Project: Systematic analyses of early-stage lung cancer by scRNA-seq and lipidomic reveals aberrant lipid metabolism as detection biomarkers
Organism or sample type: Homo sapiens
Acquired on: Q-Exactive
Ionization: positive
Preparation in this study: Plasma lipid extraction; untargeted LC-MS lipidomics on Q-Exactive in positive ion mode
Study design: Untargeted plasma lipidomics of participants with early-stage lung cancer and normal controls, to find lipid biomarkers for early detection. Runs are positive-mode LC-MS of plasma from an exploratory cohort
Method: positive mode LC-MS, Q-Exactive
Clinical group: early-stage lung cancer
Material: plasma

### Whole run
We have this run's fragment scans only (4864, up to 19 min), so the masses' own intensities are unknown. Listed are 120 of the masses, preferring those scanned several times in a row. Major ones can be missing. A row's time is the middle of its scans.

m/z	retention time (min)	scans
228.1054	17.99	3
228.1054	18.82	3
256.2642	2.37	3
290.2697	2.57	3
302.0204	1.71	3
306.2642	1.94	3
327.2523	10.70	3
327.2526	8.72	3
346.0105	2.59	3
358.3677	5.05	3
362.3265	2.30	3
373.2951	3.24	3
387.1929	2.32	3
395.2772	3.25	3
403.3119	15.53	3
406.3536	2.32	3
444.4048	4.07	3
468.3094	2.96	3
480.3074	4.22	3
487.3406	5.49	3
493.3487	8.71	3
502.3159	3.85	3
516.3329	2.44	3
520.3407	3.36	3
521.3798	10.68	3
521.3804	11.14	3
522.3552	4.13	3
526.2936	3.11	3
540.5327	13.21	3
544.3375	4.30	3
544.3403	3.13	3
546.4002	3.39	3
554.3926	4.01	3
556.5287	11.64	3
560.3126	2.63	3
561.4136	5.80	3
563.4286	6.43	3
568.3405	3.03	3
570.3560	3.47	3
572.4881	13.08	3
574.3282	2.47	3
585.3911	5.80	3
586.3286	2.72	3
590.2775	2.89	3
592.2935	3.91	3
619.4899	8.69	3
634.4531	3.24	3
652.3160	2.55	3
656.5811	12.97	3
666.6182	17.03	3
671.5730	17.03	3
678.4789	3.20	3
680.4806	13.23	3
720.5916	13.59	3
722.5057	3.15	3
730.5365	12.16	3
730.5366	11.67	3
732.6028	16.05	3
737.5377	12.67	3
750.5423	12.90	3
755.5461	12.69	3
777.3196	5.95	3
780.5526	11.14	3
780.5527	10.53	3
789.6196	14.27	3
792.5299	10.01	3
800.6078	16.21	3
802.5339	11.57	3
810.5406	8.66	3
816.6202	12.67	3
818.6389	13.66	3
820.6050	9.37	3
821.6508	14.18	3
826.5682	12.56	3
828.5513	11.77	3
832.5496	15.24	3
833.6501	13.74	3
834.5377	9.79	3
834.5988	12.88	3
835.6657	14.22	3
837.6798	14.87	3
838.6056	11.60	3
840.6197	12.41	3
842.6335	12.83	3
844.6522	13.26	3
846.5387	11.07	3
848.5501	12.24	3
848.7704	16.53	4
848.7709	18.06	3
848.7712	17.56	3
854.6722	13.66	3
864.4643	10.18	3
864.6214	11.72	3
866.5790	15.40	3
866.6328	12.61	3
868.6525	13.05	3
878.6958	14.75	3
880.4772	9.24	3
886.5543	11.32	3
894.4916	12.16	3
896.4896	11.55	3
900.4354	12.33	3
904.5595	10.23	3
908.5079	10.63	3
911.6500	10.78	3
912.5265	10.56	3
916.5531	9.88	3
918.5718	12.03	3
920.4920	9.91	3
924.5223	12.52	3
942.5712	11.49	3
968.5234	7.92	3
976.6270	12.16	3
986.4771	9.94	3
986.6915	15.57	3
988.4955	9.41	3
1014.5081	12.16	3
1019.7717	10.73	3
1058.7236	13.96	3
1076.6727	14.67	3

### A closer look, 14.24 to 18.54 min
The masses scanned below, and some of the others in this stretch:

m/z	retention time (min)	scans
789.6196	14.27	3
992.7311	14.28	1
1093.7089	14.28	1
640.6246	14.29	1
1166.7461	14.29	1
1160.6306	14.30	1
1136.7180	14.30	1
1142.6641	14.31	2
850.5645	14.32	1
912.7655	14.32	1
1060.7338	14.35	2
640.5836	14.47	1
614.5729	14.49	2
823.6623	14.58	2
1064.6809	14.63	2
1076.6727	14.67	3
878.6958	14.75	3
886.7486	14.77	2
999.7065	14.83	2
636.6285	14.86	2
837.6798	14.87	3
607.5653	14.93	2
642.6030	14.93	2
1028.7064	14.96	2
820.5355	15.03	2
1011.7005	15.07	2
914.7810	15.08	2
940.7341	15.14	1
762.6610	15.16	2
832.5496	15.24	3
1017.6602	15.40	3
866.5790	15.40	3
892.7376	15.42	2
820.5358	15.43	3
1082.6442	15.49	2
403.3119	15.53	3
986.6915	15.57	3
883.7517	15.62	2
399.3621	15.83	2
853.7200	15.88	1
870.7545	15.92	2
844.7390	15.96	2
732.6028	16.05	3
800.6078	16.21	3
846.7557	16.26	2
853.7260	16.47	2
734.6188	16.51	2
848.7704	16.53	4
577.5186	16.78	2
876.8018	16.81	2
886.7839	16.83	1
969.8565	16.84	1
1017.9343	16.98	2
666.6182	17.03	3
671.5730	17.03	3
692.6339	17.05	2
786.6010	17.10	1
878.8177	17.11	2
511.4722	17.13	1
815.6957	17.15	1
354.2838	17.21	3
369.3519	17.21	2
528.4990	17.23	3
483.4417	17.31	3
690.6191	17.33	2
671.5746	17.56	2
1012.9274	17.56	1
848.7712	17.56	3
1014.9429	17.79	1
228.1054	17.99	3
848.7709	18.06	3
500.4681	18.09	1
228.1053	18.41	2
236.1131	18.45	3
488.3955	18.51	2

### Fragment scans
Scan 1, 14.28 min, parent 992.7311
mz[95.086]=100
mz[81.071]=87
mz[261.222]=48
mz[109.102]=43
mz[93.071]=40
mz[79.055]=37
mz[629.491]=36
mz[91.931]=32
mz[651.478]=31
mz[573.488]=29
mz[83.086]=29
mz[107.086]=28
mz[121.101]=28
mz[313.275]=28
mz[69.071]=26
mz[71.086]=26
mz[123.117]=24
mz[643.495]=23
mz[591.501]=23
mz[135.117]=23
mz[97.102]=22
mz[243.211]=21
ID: Fragments with one fitting formula: 109.102 C8H13+, 95.086 C7H11+, 93.071 C7H9+, 81.071 C6H9+, 79.055 C6H7+.

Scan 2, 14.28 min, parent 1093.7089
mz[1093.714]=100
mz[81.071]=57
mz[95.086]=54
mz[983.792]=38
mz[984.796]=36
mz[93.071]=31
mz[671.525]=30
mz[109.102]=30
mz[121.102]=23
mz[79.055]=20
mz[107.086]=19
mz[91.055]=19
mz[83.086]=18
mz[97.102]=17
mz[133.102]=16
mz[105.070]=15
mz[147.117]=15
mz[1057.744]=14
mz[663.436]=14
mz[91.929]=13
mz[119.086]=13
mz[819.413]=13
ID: Neutral losses: HCl to 1057.744. Fragments with one fitting formula: 121.102 C9H13+, 109.102 C8H13+, 95.086 C7H11+, 93.071 C7H9+, 81.071 C6H9+.

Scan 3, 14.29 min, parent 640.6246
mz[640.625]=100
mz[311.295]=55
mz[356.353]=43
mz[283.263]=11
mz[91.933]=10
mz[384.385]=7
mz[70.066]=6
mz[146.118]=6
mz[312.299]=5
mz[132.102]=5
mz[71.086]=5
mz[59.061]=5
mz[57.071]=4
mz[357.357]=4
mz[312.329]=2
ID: Tentative composition C40H82NO4+. Estimated probability 0.79.

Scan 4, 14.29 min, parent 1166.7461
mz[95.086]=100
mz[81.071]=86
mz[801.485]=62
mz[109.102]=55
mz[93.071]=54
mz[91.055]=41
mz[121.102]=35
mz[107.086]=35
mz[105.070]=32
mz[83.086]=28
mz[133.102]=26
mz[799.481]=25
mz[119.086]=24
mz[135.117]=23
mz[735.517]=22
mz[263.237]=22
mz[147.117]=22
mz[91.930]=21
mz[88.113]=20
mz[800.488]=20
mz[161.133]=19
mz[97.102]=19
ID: Fragments with one fitting formula: 109.102 C8H13+, 95.086 C7H11+, 93.071 C7H9+, 91.055 C7H7+, 81.071 C6H9+. Often a marker: 91.055 (benzyl or tropylium); isomers are possible.

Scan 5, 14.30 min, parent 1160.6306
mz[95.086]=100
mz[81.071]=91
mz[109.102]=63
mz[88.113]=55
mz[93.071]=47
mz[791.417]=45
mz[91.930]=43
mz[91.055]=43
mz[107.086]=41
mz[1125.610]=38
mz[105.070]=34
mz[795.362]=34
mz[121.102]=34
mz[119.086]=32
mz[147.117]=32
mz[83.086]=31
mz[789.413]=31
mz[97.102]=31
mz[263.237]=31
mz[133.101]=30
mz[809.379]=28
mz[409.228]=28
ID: Fragments with one fitting formula: 109.102 C8H13+, 95.086 C7H11+, 93.071 C7H9+, 88.113 C5H14N+, 81.071 C6H9+.

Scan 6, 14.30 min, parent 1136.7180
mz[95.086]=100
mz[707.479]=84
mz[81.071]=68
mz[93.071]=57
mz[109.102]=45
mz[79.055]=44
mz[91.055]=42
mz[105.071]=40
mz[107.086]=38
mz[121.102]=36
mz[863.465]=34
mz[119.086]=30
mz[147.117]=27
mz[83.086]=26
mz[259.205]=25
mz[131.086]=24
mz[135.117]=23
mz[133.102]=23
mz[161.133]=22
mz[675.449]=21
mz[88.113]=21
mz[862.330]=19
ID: Fragments with one fitting formula: 109.102 C8H13+, 95.086 C7H11+, 93.071 C7H9+, 81.071 C6H9+, 79.055 C6H7+.

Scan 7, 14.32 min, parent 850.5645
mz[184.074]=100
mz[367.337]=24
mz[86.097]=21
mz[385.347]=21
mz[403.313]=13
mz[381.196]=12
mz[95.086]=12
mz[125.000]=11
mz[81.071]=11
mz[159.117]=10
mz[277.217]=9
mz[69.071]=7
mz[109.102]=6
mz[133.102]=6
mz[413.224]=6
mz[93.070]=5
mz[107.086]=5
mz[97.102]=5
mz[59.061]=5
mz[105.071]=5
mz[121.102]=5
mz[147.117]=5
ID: Tentative composition C45H82NNaO10P+. This ion alone may not settle the call. Estimated probability 0.72.

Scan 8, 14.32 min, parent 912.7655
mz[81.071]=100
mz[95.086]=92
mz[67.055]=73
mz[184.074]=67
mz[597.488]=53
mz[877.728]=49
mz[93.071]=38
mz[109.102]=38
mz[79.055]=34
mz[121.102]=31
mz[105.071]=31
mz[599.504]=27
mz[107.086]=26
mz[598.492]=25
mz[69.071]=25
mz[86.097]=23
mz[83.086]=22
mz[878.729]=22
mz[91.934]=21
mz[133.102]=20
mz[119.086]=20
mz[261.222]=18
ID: Neutral losses: H2O + NH3 to 877.728. Fragments with one fitting formula: 109.102 C8H13+, 95.086 C7H11+, 93.071 C7H9+, 81.071 C6H9+, 67.055 C5H7+.

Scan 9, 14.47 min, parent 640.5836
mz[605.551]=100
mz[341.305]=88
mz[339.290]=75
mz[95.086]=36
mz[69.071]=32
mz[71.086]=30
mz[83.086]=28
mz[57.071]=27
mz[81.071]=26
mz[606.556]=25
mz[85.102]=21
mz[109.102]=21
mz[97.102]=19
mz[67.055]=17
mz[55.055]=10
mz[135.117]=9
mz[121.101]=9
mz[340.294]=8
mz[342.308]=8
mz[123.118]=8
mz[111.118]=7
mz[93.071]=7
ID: Likely formula C39H74O5 ([M+NH4]+, ion C39H78NO5+). Estimated probability 0.96. Likely class: Glycerolipids.

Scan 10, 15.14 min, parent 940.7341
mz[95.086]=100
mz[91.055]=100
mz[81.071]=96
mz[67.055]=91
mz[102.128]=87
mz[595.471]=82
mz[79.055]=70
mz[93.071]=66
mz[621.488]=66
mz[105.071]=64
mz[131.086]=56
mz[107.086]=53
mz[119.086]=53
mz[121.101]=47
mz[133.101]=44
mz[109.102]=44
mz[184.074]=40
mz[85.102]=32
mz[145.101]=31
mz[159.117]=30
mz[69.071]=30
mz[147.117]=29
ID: Precursor ion composition C61H98NO6+; no structure assigned.

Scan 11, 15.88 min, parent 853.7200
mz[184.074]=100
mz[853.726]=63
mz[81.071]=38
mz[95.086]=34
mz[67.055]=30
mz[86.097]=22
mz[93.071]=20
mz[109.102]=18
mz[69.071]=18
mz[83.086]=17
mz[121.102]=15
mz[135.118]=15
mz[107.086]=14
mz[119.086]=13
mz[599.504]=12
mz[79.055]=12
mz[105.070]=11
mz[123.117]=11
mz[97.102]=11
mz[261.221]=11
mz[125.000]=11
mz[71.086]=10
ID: Assigned ions: 184.074 C5H15NO4P+, 95.086 C7H11+, 81.071 C6H9+, 67.055 C5H7+. The ion is best explained as C50H98N2O6P+.

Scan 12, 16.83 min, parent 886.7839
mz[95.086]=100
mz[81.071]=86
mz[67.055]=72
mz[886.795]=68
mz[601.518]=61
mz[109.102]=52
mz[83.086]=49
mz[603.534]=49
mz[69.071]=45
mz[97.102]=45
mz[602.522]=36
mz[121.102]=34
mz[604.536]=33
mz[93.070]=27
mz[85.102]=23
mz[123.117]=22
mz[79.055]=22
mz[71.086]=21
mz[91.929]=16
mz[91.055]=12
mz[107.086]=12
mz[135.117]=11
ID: The ion is C54H105NNaO6+. This ion alone may not settle the call. Estimated probability 0.95.

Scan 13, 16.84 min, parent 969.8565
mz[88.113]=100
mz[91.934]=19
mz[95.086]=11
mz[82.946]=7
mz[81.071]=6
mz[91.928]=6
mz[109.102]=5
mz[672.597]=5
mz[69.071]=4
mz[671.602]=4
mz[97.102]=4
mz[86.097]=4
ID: The ion is C61H113N2O6+. This ion alone may not settle the call. Estimated probability 0.97.

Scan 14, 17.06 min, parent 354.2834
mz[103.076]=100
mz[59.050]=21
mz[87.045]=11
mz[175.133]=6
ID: Likely formula C17H36O6 ([M+NH4]+, ion C17H40NO6+). Estimated probability 0.95. Likely class: Organooxygen compounds.
Ranked candidates for C17H36O6 [M+NH4]+: CCCCOCCOCCOCOCCOCCOCCCC: 0.42; not listed: 0.58

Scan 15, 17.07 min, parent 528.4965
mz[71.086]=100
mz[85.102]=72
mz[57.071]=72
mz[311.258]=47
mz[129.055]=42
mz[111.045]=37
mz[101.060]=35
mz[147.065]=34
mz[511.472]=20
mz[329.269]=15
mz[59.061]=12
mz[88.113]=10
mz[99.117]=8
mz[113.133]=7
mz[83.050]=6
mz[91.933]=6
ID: Likely formula C32H62O4 ([M+NH4]+, ion C32H66NO4+). Estimated probability 0.99. Likely class: Fatty Acyls.
Ranked candidates for C32H62O4 [M+NH4]+: bis(11-methyldodecyl) hexanedioate, CC(C)CCCCCCCCCCOC(=O)CCCCC(=O)OCCCCCCCCCCC(C)C: 0.23; ditridecyl hexanedioate, CCCCCCCCCCCCCOC(=O)CCCCC(=O)OCCCCCCCCCCCCC: 0.06; bis(3-butylnonyl) hexanedioate, CCCCCCC(CCCC)CCOC(=O)CCCCC(=O)OCCC(CCCC)CCCCCC: 0.05; not listed: 0.66

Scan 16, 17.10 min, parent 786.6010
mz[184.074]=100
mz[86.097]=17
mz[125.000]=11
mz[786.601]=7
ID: Fragment formulas: 184.074 C5H15NO4P+, 125.000 C2H6O4P+, 86.097 C5H12N+. PC 36:2, C44H84NO8P, [M+H]+; phosphatidylcholine by its class-specific fragments.

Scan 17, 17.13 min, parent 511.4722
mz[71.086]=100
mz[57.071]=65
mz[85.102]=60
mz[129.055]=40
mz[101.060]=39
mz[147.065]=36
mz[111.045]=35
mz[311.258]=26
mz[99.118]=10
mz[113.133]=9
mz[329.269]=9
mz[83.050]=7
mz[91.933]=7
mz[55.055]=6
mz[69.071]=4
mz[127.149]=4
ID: The ion is C32H63O4+. Estimated probability 0.99. Likely class: Fatty Acyls.

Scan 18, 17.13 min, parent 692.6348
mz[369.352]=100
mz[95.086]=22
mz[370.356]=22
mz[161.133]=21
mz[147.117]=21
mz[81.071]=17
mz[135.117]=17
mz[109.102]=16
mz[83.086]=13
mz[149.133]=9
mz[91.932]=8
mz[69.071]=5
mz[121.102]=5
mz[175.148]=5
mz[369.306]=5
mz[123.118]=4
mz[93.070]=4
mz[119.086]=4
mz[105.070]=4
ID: Assigned ions: 369.352 C27H45+, 95.086 C7H11+. CE 20:3, C47H78O2, [M+NH4]+; cholesteryl ester by its class-specific fragments.

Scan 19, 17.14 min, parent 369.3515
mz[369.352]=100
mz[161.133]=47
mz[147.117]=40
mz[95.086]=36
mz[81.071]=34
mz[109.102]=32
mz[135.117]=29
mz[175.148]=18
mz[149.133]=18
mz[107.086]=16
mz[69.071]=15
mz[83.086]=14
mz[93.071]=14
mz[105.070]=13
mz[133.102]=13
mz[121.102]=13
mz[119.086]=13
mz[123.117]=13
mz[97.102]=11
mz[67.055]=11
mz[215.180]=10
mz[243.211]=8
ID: The ion is C27H45+. Estimated probability 1.00. Likely class: Steroids and steroid derivatives. May be an in-source fragment.

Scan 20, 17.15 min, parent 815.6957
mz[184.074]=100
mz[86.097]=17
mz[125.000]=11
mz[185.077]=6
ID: [M+H]+ of SM 42:1;O2, C47H95N2O6P (rule-based lipid annotation).

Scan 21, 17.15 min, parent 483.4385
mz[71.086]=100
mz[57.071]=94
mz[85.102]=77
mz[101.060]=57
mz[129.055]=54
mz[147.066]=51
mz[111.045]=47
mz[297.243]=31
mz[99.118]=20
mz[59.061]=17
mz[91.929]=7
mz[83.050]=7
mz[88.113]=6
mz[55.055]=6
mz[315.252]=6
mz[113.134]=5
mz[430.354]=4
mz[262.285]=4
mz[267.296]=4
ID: Likely formula C30H58O4 ([M+H]+, ion C30H59O4+). Estimated probability 0.98. Likely class: Fatty Acyls.
Ranked candidates for C30H58O4 [M+H]+: bis(10-methylundecyl) hexanedioate, CC(C)CCCCCCCCCOC(=O)CCCCC(=O)OCCCCCCCCCC(C)C: 0.24; didodecyl hexanedioate, CCCCCCCCCCCCOC(=O)CCCCC(=O)OCCCCCCCCCCCC: 0.09; bis(2-ethyldecyl) hexanedioate, CCCCCCCCC(CC)COC(=O)CCCCC(=O)OCC(CC)CCCCCCCC: 0.05; bis(2-butyloctyl) hexanedioate, CCCCCCC(CCCC)COC(=O)CCCCC(=O)OCC(CCCC)CCCCCC: 0.04; not listed: 0.58

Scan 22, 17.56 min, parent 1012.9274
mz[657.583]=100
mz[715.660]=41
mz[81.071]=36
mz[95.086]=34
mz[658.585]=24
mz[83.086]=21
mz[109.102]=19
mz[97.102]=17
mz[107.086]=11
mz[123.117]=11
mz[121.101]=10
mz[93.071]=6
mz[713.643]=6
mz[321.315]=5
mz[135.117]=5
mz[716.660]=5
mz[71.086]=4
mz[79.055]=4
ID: Assigned ions: 715.660 C47H87O4+, 657.583 C43H77O4+, 109.102 C8H13+, 95.086 C7H11+, 83.086 C6H11+, 81.071 C6H9+. The ion is C65H122NO6+. Estimated probability 1.00. Likely class: Glycerolipids.

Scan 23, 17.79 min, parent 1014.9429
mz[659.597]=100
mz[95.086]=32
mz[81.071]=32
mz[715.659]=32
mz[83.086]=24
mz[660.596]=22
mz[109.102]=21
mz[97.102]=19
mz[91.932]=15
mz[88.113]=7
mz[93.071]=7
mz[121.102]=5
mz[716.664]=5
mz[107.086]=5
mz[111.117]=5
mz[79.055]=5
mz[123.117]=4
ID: The ion is C65H124NO6+. Estimated probability 0.99. Likely class: Glycerolipids.

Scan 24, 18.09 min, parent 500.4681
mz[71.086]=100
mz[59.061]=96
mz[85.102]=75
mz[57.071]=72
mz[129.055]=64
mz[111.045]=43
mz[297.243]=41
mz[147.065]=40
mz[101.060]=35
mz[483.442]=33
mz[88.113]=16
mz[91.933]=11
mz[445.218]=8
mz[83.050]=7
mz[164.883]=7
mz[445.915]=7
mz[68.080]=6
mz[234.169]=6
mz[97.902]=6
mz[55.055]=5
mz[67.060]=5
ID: Likely formula C30H58O4 ([M+NH4]+, ion C30H62NO4+). Estimated probability 0.92. Likely class: Fatty Acyls.
Ranked candidates for C30H58O4 [M+NH4]+: bis(10-methylundecyl) hexanedioate, CC(C)CCCCCCCCCOC(=O)CCCCC(=O)OCCCCCCCCCC(C)C: 0.16; didodecyl hexanedioate, CCCCCCCCCCCCOC(=O)CCCCC(=O)OCCCCCCCCCCCC: 0.10; bis(2-butyloctyl) hexanedioate, CCCCCCC(CCCC)COC(=O)CCCCC(=O)OCC(CCCC)CCCCCC: 0.04; bis(2-ethyldecyl) hexanedioate, CCCCCCCCC(CC)COC(=O)CCCCC(=O)OCC(CC)CCCCCCCC: 0.03; not listed: 0.67

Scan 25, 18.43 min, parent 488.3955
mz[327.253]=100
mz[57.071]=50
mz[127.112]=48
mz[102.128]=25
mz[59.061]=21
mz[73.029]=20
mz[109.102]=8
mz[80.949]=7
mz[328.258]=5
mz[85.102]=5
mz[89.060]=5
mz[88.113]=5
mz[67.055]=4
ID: Assigned ions: 327.253 C19H35O4+, 127.112 C8H15O+, 73.029 C3H5O2+, 57.071 C4H9+. The ion is C27H54NO6+. Estimated probability 1.00. Likely class: Glycerolipids.

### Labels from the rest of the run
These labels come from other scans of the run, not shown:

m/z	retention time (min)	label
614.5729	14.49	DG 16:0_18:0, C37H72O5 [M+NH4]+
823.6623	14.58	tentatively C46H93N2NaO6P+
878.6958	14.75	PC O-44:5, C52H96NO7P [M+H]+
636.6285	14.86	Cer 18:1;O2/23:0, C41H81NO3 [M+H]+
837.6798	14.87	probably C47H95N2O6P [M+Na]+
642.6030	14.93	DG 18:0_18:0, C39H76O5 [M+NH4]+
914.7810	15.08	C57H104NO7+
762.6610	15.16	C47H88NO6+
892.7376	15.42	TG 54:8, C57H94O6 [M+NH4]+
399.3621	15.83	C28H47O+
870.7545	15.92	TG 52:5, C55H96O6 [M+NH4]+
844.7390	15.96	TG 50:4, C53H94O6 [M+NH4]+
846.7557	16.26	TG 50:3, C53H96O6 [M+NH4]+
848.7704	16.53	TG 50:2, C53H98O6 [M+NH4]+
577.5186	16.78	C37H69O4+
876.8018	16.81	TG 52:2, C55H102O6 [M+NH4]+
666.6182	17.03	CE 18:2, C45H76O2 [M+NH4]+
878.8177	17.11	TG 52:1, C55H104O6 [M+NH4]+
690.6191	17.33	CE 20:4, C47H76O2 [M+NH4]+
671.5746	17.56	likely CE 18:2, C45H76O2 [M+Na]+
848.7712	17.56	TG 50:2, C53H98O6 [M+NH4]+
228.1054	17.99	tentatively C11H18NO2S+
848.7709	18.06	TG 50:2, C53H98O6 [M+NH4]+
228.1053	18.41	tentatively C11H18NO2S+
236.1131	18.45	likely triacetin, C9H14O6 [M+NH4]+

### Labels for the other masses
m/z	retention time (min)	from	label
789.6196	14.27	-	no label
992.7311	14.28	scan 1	no label
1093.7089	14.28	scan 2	no label
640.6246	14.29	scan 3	tentatively C40H82NO4+
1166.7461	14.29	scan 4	no label
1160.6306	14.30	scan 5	no label
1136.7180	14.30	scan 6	no label
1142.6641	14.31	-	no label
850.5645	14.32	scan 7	tentatively C45H82NNaO10P+
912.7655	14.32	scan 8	no label
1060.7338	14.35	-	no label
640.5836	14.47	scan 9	probably C39H74O5 [M+NH4]+
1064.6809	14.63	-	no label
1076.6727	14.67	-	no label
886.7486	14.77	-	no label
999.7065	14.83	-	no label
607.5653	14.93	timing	probably [M+H-H2O]+ of the molecule that gives 642.6030 (DG 18:0_18:0)
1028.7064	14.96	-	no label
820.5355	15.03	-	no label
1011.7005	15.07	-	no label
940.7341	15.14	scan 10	C61H98NO6+
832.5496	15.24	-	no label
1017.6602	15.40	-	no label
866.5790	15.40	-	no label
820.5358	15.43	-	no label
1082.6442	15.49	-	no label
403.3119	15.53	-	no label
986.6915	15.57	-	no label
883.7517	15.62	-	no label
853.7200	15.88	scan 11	C50H98N2O6P+
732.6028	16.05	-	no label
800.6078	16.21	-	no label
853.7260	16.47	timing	probably [M+Na]+ of the molecule that gives 848.7704 (TG 50:2)
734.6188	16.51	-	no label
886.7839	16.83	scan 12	probably C54H105NNaO6+
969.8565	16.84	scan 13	probably C61H113N2O6+
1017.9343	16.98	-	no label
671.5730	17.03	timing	probably [M+Na]+ of the molecule that gives 666.6182 (CE 18:2)
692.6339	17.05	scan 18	CE 20:3, C47H78O2 [M+NH4]+
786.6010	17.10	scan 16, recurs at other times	PC 36:2, C44H84NO8P [M+H]+ (perhaps background, or a peak's tail)
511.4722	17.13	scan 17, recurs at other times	C32H63O4+ (perhaps background, or a peak's tail)
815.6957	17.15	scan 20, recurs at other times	SM 42:1;O2, C47H95N2O6P [M+H]+ (perhaps background, or a peak's tail)
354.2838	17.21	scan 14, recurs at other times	probably C17H36O6 [M+NH4]+ (perhaps background, or a peak's tail)
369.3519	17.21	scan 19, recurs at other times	C27H45+ (perhaps background, or a peak's tail)
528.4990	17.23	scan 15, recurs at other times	probably C32H62O4 [M+NH4]+ (perhaps background, or a peak's tail)
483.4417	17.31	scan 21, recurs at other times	probably C30H58O4 [M+H]+ (perhaps background, or a peak's tail)
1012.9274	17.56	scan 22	C65H122NO6+
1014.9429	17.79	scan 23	C65H124NO6+
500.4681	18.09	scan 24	probably C30H58O4 [M+NH4]+
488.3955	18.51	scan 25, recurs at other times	C27H54NO6+ (perhaps background, or a peak's tail)

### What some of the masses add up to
- At 14.93 min, 2 masses probably come from one molecule, DG 18:0_18:0 (C39H76O5): 642.6030 [M+NH4]+ and 607.5653 [M+H-H2O]+.
- At 16.53 min, 2 masses probably come from one molecule, TG 50:2 (C53H98O6): 848.7704 [M+NH4]+ and 853.7260 [M+Na]+.
- At 17.03 min, 2 masses probably come from one molecule, CE 18:2 (C45H76O2): 666.6182 [M+NH4]+ and 671.5730 [M+Na]+.